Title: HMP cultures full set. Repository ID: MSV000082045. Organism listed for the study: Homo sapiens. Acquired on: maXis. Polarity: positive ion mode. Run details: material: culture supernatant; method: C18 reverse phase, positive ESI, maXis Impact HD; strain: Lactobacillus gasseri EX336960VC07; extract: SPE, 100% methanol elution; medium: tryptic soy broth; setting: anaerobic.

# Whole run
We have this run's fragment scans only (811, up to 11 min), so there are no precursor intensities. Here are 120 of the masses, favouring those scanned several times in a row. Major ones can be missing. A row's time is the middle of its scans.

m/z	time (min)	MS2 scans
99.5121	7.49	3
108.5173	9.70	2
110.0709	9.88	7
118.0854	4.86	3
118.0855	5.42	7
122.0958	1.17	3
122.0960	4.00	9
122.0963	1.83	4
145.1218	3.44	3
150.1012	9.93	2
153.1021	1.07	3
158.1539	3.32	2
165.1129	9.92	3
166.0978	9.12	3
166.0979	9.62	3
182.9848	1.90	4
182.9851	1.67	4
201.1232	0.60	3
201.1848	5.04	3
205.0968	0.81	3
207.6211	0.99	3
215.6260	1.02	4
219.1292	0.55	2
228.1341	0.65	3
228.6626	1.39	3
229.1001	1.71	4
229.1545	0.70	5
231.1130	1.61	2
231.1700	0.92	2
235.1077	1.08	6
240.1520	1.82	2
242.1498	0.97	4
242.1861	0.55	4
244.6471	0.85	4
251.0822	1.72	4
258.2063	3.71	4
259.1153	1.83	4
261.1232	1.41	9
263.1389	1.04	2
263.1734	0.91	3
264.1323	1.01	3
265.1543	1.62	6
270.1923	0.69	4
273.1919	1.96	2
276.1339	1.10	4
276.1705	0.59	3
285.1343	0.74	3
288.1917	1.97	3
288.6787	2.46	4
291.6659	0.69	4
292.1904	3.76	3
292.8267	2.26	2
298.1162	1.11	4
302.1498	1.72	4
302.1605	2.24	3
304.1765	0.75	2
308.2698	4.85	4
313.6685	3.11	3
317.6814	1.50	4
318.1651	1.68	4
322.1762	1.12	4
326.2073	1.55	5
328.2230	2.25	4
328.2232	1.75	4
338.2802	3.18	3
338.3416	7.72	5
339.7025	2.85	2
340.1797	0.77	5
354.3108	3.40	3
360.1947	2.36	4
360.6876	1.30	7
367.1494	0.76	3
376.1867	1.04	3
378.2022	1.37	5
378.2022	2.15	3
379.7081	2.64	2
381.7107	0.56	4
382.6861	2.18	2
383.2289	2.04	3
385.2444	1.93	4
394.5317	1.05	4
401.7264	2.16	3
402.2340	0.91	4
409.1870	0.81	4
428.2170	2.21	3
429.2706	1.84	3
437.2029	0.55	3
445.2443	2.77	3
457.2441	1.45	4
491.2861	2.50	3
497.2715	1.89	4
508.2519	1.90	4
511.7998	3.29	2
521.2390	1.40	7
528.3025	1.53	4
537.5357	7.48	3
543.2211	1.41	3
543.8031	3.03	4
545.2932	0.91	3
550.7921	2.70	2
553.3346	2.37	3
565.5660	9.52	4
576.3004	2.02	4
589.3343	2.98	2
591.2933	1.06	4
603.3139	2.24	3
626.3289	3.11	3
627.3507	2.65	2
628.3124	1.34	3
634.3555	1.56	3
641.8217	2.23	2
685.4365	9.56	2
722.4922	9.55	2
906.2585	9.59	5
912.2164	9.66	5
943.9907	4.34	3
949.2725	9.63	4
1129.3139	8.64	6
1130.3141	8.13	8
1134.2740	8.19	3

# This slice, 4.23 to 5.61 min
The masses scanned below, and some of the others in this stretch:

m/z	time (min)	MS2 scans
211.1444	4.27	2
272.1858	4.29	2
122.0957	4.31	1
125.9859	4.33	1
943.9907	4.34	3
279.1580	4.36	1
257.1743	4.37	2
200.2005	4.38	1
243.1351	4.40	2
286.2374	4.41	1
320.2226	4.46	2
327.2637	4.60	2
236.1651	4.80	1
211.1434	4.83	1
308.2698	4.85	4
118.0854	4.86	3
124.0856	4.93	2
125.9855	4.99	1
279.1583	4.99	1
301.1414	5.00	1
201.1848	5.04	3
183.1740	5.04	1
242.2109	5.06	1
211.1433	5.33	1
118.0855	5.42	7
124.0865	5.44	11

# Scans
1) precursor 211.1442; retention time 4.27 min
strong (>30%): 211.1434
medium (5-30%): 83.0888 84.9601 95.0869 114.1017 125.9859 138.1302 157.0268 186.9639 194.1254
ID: The ion is C11H19N2O2+. This scan alone may not settle the call.

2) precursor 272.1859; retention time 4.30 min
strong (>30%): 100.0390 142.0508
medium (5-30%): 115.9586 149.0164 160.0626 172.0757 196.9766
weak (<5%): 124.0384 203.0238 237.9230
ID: Ion C14H26NO4+, likely [M+H]+ of C14H25NO4; structure open. This scan alone may not settle the call. Estimated probability 0.74.
Fragment ions: m/z 100.0390 C4H6NO2+ loss of C10H20O2; m/z 124.0384 C6H6NO2+

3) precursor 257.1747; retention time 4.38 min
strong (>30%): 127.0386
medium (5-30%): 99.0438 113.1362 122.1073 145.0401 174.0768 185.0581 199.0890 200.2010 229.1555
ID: Best ion formula, uncertain: C14H25O4+. Estimated probability 0.79.
Fragment ions: m/z 99.0438 C5H7O2+ loss of C9H18O2; m/z 127.0386 C6H7O3+ loss of C8H18O

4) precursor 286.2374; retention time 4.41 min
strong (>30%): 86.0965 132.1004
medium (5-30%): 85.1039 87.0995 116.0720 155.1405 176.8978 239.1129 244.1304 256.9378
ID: Ion C16H32NO3+, likely [M+H]+ of C16H31NO3; structure open. This scan alone may not settle the call. Estimated probability 0.74.
Fragment ions: m/z 86.0965 C5H12N+; m/z 132.1004 C6H14NO2+ loss of C10H18O

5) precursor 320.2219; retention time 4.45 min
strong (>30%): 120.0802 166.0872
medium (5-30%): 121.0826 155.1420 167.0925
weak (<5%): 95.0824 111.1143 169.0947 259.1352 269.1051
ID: The ion is C19H30NO3+. This scan alone may not settle the call.

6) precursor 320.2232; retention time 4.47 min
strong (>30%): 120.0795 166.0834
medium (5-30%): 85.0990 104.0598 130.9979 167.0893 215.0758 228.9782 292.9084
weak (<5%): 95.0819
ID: The ion is C19H30NO3+. This scan alone may not settle the call. Much of the strong signal is not assigned to this ion.

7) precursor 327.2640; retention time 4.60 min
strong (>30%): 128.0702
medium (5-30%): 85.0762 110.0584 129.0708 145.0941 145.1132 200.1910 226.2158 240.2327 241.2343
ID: Ion C18H35N2O3+, likely [M+H]+ of C18H34N2O3; structure open. Estimated probability 0.80.
Fragment ions: m/z 85.0762 C4H9N2+; m/z 110.0584 C6H8NO+; m/z 128.0702 C6H10NO2+ loss of C12H25NO; m/z 226.2158 C14H28NO+ loss of C4H7NO2; m/z 240.2327 C15H30NO+ loss of C3H5NO2

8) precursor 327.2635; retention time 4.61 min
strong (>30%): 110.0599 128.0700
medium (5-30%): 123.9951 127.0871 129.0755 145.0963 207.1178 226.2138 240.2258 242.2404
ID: Ion C18H35N2O3+, likely [M+H]+ of C18H34N2O3; structure open. Estimated probability 0.83.
Fragment ions: m/z 110.0599 C6H8NO+; m/z 127.0871 C6H11N2O+; m/z 128.0700 C6H10NO2+ loss of C12H25NO; m/z 145.0963 C6H13N2O2+ loss of C12H22O

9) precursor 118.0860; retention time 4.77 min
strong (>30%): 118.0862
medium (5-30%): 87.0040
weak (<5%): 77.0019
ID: Best ion formula, uncertain: C5H12NO2+. This scan alone may not settle the call.

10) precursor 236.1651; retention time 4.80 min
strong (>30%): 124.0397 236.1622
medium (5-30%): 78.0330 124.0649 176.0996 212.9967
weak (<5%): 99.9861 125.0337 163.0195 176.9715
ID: Ion C14H22NO2+, likely [M+H]+ of C14H21NO2; structure open. Estimated probability 0.78.
Fragment ions: m/z 78.0330 C5H4N+ loss of C9H18O2; m/z 124.0397 C6H6NO2+ loss of C8H16; m/z 236.1622 C14H22NO2+ (precursor)
Candidates for C14H21NO2 [M+H]+, with the chance of each: octyl pyridine-4-carboxylate, CCCCCCCCOC(=O)c1ccncc1 (0.11); 2-methyl-heptyl isonicotinate, CCCCCC(C)COC(=O)c1ccncc1 (0.07); other (0.82)

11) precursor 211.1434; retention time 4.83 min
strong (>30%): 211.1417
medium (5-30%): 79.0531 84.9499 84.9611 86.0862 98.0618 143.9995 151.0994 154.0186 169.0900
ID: Best ion formula, uncertain: C11H19N2O2+.

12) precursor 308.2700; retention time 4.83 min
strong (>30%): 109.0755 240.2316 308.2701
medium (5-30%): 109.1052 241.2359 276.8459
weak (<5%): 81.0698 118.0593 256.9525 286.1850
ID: Best ion formula, uncertain: C18H34N3O+. This scan alone may not settle the call. Estimated probability 0.72.
Fragment ions: m/z 81.0698 C6H9+; m/z 109.0755 C6H9N2+ loss of C12H25NO; m/z 240.2316 C15H30NO+ loss of C3H4N2; m/z 308.2701 C18H34N3O+ (precursor)
Candidates for C18H33N3O [M+H]+, with the chance of each: N-(3-imidazol-1-ylpropyl)dodecanamide, CCCCCCCCCCCC(=O)NCCCn1ccnc1 (0.24); other (0.76)

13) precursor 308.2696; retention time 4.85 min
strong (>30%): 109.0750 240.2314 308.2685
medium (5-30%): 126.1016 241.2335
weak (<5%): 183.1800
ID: Best ion formula, uncertain: C18H34N3O+. This scan alone may not settle the call. Estimated probability 0.73.
Fragment ions: m/z 109.0750 C6H9N2+ loss of C12H25NO; m/z 126.1016 C6H12N3+ loss of C12H22O; m/z 240.2314 C15H30NO+ loss of C3H4N2; m/z 308.2685 C18H34N3O+ (precursor)
Candidates for C18H33N3O [M+H]+, with the chance of each: N-(3-imidazol-1-ylpropyl)dodecanamide, CCCCCCCCCCCC(=O)NCCCn1ccnc1 (0.24); other (0.76)

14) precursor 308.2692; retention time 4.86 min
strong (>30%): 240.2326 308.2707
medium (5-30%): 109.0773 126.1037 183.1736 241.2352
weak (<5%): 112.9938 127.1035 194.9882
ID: Best ion formula, uncertain: C18H34N3O+. This scan alone may not settle the call. Estimated probability 0.73.
Fragment ions: m/z 183.1736 C12H23O+ loss of C6H11N3; m/z 240.2326 C15H30NO+ loss of C3H4N2; m/z 308.2707 C18H34N3O+ (precursor)
Candidates for C18H33N3O [M+H]+, with the chance of each: N-(3-imidazol-1-ylpropyl)dodecanamide, CCCCCCCCCCCC(=O)NCCCn1ccnc1 (0.24); other (0.76)

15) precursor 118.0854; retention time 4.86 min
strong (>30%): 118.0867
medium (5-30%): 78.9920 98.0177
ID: Best ion formula, uncertain: C5H12NO2+. This scan alone may not settle the call.

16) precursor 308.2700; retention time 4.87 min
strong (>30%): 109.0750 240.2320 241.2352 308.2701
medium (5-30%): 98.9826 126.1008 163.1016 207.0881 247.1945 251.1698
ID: Best ion formula, uncertain: C18H34N3O+. Estimated probability 0.69.
Fragment ions: m/z 109.0750 C6H9N2+ loss of C12H25NO; m/z 240.2320 C15H30NO+ loss of C3H4N2; m/z 308.2701 C18H34N3O+ (precursor)
Candidates for C18H33N3O [M+H]+, with the chance of each: N-(3-imidazol-1-ylpropyl)dodecanamide, CCCCCCCCCCCC(=O)NCCCn1ccnc1 (0.38); other (0.62)

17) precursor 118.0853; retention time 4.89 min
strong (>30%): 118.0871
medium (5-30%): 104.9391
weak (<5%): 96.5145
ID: Best ion formula, uncertain: C5H12NO2+. This scan alone may not settle the call.

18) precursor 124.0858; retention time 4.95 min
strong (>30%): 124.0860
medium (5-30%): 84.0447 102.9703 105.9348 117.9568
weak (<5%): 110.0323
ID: Best ion formula, uncertain: C6H10N3+. This scan alone may not settle the call.

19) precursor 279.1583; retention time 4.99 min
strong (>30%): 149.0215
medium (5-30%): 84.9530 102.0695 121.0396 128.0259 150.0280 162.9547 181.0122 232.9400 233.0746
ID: Ion C16H23O4+, likely [M+H]+ of C16H22O4; structure open. Much of the strong signal is not assigned to this ion.

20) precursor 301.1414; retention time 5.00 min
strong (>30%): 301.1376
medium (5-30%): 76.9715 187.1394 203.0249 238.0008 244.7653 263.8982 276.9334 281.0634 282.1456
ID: Appears at about the same time as scan 19, and the two masses fit one molecule, C16H22O4, as [M+H]+ there and [M+Na]+ here. The ion is then C16H22NaO4+.

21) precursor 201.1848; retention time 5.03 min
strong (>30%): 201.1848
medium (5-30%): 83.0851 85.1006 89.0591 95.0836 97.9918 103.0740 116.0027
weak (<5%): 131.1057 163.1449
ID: The ion is C12H25O2+.

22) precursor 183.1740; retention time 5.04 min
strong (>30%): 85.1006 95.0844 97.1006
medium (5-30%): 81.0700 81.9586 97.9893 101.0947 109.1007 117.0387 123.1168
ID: Ion C12H23O+, likely [M+H]+ of C12H22O; structure open. Estimated probability 0.90.
Fragment ions: m/z 81.0700 C6H9+ loss of C6H14O; m/z 85.1006 C6H13+ loss of C6H10O; m/z 95.0844 C7H11+ loss of C5H12O; m/z 97.1006 C7H13+ loss of C5H10O; m/z 101.0947 C6H13O+ loss of C6H10; m/z 109.1007 C8H13+ loss of C4H10O; m/z 123.1168 C9H15+ loss of C3H8O
Candidates for C12H22O [M+H]+, with the chance of each: Geosmin, CC1CCCC2(C)CCCCC12O (0.36); 2-cyclohex-2-en-1-yl-2-methylpentan-3-ol, CCC(O)C(C)(C)C1C=CCCC1 (0.04); 4a,5-dimethyl-2,3,4,5,6,7,8,8a-octahydro-1H-naphthalen-2-ol, CC1CCCC2CC(O)CCC12C (0.04); other (0.56)

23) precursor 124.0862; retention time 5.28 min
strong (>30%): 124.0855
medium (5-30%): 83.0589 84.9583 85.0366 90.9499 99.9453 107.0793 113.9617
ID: The ion is C6H10N3+. This scan alone may not settle the call.

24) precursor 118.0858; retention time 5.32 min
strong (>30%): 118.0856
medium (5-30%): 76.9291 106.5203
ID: Best ion formula, uncertain: C5H12NO2+. This scan alone may not settle the call.

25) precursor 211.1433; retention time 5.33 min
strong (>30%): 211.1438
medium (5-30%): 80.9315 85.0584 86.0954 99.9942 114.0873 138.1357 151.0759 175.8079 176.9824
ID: The ion is C11H19N2O2+. This scan alone may not settle the call.

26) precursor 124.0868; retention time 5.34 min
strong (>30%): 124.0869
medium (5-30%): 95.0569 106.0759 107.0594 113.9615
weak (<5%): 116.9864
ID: Ion C6H10N3+, likely [M+H]+ of C6H9N3; structure open.

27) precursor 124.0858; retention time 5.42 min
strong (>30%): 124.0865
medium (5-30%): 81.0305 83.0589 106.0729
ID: Best ion formula, uncertain: C6H10N3+. This scan alone may not settle the call.

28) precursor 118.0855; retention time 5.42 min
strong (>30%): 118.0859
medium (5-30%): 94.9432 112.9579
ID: Best ion formula, uncertain: C5H12NO2+. This scan alone may not settle the call.

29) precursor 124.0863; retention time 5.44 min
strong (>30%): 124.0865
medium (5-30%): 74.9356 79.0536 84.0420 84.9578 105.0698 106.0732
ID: The ion is C6H10N3+. This scan alone may not settle the call.

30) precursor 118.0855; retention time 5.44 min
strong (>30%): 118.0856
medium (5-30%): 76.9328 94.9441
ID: Best ion formula, uncertain: C5H12NO2+. This scan alone may not settle the call.

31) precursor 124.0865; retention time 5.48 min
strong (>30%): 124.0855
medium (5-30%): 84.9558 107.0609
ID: Ion C6H10N3+, likely [M+H]+ of C6H9N3; structure open.

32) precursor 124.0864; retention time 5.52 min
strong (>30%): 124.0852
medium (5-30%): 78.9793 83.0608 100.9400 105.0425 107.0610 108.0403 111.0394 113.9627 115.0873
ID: Best ion formula, uncertain: C6H10N3+.

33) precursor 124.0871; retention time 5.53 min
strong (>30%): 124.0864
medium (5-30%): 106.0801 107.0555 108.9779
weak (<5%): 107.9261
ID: Best ion formula, uncertain: C6H10N3+.

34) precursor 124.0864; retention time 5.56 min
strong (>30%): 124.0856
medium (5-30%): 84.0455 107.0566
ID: Best ion formula, uncertain: C6H10N3+. This scan alone may not settle the call.

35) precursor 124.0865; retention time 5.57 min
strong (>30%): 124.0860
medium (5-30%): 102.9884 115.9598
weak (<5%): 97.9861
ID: Best ion formula, uncertain: C6H10N3+.

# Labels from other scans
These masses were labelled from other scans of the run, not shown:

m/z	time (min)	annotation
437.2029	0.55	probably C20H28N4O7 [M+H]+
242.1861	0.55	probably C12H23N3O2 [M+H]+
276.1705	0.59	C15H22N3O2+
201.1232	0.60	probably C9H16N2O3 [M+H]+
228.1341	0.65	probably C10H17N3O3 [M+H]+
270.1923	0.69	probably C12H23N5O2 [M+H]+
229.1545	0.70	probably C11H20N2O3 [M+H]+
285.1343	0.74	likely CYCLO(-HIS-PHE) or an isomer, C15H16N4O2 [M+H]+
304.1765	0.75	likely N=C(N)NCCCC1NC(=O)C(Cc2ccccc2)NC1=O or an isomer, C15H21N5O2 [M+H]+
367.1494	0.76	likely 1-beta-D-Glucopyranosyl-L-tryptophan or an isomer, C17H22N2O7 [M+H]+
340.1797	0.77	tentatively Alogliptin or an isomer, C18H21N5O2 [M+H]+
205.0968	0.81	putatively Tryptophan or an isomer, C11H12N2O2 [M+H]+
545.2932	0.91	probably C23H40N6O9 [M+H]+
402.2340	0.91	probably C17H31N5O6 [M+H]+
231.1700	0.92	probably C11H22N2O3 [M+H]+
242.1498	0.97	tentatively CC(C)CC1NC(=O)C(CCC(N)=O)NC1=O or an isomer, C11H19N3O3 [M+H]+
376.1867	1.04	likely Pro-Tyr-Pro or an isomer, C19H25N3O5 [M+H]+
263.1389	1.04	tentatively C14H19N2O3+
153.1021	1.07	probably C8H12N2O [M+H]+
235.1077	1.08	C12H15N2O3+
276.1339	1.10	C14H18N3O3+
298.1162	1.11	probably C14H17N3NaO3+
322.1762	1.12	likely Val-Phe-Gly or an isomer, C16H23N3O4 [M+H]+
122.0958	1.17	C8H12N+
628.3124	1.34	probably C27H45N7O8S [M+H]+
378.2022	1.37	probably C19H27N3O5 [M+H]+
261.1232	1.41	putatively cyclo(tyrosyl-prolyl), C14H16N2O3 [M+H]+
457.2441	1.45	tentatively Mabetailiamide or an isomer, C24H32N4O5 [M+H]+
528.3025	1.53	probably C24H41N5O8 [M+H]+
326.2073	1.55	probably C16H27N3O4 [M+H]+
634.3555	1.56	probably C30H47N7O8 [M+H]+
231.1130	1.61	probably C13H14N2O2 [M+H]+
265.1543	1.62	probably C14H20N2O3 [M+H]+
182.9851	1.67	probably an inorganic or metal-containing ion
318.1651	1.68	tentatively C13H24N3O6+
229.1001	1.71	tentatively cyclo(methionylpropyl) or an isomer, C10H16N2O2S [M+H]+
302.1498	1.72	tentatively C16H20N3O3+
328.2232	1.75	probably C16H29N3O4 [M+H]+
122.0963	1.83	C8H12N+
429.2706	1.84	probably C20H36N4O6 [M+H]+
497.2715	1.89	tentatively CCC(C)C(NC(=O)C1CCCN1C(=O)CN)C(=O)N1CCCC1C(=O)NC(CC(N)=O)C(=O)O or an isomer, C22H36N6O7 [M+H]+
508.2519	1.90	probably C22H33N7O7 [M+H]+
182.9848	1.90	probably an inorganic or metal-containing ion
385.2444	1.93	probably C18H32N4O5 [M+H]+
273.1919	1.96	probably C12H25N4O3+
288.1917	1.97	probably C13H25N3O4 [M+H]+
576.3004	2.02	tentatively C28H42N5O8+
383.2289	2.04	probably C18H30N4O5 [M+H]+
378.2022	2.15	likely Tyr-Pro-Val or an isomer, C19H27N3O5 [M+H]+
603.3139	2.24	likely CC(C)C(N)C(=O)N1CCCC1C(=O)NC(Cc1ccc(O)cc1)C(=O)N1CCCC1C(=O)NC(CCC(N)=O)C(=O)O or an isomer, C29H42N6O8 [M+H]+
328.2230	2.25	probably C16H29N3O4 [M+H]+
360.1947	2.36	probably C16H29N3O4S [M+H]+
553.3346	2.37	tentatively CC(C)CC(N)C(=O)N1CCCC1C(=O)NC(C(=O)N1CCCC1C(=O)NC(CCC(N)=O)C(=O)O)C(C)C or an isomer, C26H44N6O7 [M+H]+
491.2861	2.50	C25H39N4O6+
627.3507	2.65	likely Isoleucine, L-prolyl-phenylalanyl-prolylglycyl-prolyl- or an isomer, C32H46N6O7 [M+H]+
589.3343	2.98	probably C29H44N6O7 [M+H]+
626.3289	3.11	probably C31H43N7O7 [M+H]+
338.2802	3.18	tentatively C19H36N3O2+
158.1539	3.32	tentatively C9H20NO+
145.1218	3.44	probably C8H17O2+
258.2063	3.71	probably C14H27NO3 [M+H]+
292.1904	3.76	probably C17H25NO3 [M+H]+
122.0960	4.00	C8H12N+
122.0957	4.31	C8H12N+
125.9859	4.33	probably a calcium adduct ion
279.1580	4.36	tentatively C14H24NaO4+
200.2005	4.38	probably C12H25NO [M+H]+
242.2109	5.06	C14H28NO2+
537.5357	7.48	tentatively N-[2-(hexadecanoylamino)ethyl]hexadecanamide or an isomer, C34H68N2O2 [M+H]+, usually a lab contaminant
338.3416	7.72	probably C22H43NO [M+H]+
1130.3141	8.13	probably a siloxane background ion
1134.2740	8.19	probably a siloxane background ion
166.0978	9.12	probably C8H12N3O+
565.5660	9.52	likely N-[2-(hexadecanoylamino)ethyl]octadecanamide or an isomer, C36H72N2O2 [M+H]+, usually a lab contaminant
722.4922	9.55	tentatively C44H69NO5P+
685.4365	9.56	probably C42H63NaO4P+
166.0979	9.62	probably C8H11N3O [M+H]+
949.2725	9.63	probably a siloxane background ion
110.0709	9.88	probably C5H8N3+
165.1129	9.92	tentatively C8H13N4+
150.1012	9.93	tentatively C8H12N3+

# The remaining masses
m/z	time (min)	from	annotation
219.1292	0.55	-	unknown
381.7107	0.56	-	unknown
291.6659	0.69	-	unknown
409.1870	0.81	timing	probably [2M+H]+ of the molecule that gives 205.0968 (putatively Tryptophan or an isomer)
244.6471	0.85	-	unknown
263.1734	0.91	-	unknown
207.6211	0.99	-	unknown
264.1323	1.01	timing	probably [M+Na]+ of the molecule that gives 242.1498 (tentatively CC(C)CC1NC(=O)C(CCC(N)=O)NC1=O or an isomer)
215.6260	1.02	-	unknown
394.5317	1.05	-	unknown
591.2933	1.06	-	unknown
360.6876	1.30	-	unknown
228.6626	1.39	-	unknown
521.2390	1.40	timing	probably [2M+H]+ of the molecule that gives 261.1232 (putatively cyclo(tyrosyl-prolyl))
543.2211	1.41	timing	probably [2M+Na]+ of the molecule that gives 261.1232 (putatively cyclo(tyrosyl-prolyl))
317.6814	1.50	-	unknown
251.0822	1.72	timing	probably [M+Na]+ of the molecule that gives 229.1001 (tentatively cyclo(methionylpropyl) or an isomer)
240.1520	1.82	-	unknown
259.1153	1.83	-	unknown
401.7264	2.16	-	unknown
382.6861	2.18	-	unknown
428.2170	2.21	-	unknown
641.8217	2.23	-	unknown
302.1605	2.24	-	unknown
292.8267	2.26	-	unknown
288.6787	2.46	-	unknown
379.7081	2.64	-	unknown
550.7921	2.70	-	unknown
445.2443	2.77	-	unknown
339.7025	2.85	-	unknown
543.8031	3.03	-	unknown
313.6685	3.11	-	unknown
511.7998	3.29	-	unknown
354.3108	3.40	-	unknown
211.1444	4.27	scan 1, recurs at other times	probably C11H19N2O2+ (perhaps background, or a peak's tail)
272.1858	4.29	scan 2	probably C14H25NO4 [M+H]+
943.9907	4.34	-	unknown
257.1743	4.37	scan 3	tentatively C14H25O4+
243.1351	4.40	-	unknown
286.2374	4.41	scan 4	probably C16H31NO3 [M+H]+
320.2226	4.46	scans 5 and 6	probably C19H30NO3+
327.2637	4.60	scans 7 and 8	probably C18H34N2O3 [M+H]+
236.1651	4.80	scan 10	probably C14H21NO2 [M+H]+
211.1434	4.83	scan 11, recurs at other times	tentatively C11H19N2O2+ (perhaps background, or a peak's tail)
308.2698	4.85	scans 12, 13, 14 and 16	tentatively C18H34N3O+
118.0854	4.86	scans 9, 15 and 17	tentatively C5H12NO2+
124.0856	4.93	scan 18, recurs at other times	tentatively C6H10N3+ (perhaps background, or a peak's tail)
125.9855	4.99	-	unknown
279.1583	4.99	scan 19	probably C16H22O4 [M+H]+ (the spectrum may be mixed)
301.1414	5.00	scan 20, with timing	probably [M+Na]+ of the molecule that gives 279.1583 (C16H22O4)
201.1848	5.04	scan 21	probably C12H25O2+
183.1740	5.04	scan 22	probably C12H22O [M+H]+
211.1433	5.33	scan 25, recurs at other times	probably C11H19N2O2+ (perhaps background, or a peak's tail)
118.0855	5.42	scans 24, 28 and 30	tentatively C5H12NO2+
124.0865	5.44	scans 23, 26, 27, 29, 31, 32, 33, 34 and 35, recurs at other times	probably C6H9N3 [M+H]+ (perhaps background, or a peak's tail)
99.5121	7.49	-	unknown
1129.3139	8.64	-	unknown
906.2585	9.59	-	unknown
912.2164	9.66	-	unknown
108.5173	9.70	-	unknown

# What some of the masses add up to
- At 0.81 min, 2 masses probably come from one molecule, putatively Tryptophan or an isomer (C11H12N2O2): 205.0968 [M+H]+ and 409.1870 [2M+H]+.
- At 0.97 min, 2 masses probably come from one molecule, tentatively CC(C)CC1NC(=O)C(CCC(N)=O)NC1=O or an isomer (C11H19N3O3): 242.1498 [M+H]+ and 264.1323 [M+Na]+.
- At 1.41 min, 3 masses probably come from one molecule, putatively cyclo(tyrosyl-prolyl) (C14H16N2O3): 261.1232 [M+H]+, 521.2390 [2M+H]+ and 543.2211 [2M+Na]+.
- At 1.71 min, 2 masses probably come from one molecule, tentatively cyclo(methionylpropyl) or an isomer (C10H16N2O2S): 229.1001 [M+H]+ and 251.0822 [M+Na]+.
- At 4.99 min, 2 masses probably come from one molecule, C16H22O4: 279.1583 [M+H]+ and 301.1414 [M+Na]+.